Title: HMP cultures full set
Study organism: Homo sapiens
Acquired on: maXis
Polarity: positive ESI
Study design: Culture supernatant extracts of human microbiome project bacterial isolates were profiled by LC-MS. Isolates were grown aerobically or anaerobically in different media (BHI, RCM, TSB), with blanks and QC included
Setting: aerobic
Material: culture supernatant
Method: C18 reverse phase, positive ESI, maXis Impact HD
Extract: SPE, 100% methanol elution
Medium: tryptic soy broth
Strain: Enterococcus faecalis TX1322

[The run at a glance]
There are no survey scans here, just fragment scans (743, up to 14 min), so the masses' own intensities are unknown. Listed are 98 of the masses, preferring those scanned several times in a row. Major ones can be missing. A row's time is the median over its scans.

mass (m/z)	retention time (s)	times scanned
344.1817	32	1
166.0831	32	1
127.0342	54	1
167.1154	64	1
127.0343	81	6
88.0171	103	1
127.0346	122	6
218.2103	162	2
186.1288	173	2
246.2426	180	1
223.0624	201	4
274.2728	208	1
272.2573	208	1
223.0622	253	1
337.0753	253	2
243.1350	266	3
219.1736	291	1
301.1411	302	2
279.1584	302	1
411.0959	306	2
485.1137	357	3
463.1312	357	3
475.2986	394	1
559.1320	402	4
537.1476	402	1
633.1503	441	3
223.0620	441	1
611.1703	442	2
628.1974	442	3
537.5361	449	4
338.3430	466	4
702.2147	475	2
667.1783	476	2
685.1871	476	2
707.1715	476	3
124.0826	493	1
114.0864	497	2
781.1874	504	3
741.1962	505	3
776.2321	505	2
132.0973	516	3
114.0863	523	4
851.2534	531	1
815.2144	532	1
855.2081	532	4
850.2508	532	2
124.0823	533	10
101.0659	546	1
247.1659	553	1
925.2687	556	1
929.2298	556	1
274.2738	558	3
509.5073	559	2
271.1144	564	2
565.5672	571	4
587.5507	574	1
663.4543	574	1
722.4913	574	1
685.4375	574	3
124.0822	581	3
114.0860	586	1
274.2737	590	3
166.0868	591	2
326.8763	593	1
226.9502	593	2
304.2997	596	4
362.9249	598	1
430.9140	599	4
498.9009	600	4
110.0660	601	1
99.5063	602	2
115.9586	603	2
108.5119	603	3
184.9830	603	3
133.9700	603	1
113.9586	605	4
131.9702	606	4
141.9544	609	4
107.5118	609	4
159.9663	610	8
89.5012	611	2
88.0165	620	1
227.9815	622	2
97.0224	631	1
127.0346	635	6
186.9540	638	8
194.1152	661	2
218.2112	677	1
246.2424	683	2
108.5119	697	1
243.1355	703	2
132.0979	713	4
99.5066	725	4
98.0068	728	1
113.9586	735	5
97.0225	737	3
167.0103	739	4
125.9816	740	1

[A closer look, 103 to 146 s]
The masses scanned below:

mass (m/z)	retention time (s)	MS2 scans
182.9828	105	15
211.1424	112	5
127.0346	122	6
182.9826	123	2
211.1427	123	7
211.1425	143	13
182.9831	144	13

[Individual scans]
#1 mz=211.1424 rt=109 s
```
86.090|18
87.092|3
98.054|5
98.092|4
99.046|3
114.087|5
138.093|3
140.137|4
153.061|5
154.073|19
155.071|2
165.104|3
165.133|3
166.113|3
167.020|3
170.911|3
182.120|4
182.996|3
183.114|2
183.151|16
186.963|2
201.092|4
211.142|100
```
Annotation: Ion formula C11H19N2O2+; adduct and structure open. A better scan would help confirm this.

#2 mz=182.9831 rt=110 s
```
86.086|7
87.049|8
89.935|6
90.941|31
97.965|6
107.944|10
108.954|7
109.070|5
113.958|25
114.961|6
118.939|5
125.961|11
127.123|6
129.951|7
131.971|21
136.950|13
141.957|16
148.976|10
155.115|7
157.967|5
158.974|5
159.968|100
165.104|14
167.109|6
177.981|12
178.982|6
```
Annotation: Likely inorganic or metal-containing ion.

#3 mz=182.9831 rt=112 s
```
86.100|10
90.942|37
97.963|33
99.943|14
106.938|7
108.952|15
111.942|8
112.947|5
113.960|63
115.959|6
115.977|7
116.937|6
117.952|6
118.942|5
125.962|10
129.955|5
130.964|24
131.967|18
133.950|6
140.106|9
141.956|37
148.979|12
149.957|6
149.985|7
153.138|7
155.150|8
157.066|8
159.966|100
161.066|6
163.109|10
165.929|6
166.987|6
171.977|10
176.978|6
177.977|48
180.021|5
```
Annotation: Likely inorganic or metal-containing ion.

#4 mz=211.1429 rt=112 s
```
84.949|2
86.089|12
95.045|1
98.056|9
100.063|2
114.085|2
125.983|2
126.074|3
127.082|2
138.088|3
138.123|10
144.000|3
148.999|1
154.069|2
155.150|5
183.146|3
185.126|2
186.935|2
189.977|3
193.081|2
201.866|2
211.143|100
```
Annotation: Best ion formula, uncertain: C11H19N2O2+.

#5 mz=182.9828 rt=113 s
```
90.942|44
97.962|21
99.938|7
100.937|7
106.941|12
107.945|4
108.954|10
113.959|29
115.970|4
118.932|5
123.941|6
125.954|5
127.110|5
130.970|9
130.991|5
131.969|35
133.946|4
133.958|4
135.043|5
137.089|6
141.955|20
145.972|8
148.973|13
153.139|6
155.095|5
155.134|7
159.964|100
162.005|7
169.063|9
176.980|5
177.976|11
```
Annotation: Likely inorganic or metal-containing ion.

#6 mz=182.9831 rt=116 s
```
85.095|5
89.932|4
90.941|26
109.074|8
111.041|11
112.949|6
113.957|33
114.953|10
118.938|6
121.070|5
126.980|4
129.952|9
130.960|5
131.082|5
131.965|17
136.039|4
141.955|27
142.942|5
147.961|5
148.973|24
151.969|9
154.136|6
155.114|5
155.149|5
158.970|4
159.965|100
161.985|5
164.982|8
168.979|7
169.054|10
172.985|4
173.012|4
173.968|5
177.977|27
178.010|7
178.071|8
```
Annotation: Likely inorganic or metal-containing ion. A better scan would help confirm this.

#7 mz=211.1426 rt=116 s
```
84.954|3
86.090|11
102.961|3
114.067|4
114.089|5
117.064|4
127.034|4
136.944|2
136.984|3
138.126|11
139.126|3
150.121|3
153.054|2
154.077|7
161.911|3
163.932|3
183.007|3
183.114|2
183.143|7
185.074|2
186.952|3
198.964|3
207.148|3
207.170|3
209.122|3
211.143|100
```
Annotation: Ion formula C11H19N2O2+; adduct and structure open. A better scan would help confirm this.

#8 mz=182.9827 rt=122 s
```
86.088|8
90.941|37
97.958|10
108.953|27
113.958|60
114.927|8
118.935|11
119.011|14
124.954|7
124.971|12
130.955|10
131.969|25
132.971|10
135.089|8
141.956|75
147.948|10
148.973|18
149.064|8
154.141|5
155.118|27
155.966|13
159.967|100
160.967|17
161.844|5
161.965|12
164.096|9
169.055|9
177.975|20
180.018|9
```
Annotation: Likely inorganic or metal-containing ion.

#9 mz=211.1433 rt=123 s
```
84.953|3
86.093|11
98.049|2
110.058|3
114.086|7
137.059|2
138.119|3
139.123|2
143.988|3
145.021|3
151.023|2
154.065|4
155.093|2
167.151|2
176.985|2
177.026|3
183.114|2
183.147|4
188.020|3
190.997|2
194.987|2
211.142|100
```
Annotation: Best ion formula, uncertain: C11H19N2O2+.

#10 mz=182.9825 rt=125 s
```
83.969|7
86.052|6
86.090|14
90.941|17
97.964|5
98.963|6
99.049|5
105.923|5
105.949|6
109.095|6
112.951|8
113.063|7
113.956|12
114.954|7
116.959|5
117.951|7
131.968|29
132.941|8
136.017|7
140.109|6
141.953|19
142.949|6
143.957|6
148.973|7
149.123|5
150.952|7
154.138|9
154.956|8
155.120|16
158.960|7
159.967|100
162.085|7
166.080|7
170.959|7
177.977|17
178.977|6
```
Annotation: Likely inorganic or metal-containing ion. A better scan would help confirm this.

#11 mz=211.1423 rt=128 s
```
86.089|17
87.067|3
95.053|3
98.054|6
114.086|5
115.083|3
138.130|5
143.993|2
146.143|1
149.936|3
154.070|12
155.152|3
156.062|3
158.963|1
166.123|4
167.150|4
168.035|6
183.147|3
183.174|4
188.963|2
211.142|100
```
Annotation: Best ion formula, uncertain: C11H19N2O2+. A better scan would help confirm this.

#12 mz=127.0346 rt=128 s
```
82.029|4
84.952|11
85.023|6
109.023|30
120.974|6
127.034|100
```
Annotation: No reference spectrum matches. No confident formula. Neutral losses: H2O to 109.023.

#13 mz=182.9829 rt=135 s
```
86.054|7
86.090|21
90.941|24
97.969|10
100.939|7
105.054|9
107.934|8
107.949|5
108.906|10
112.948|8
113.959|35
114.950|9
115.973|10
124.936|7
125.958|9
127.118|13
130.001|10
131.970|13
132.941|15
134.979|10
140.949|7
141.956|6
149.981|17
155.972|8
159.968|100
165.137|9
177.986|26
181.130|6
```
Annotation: Likely inorganic or metal-containing ion. A better scan would help confirm this.

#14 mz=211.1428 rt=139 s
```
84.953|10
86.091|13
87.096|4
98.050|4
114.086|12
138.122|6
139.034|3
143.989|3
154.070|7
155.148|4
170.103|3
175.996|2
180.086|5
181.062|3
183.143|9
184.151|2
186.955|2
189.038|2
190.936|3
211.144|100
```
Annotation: Best ion formula, uncertain: C11H19N2O2+.

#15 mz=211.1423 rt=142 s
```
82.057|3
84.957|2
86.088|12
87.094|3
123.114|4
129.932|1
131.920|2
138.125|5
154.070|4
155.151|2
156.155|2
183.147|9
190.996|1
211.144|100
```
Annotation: Best ion formula, uncertain: C11H19N2O2+. A better scan would help confirm this.

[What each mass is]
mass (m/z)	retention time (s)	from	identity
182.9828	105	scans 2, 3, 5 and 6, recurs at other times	probably an inorganic or metal-containing ion (perhaps background, or a peak's tail)
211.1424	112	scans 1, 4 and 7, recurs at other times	probably C11H19N2O2+ (perhaps background, or a peak's tail)
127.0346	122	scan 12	unknown
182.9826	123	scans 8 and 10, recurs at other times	probably an inorganic or metal-containing ion (perhaps background, or a peak's tail)
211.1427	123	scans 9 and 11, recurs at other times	tentatively C11H19N2O2+ (perhaps background, or a peak's tail)
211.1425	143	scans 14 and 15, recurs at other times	tentatively C11H19N2O2+ (perhaps background, or a peak's tail)
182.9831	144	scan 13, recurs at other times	probably an inorganic or metal-containing ion (perhaps background, or a peak's tail)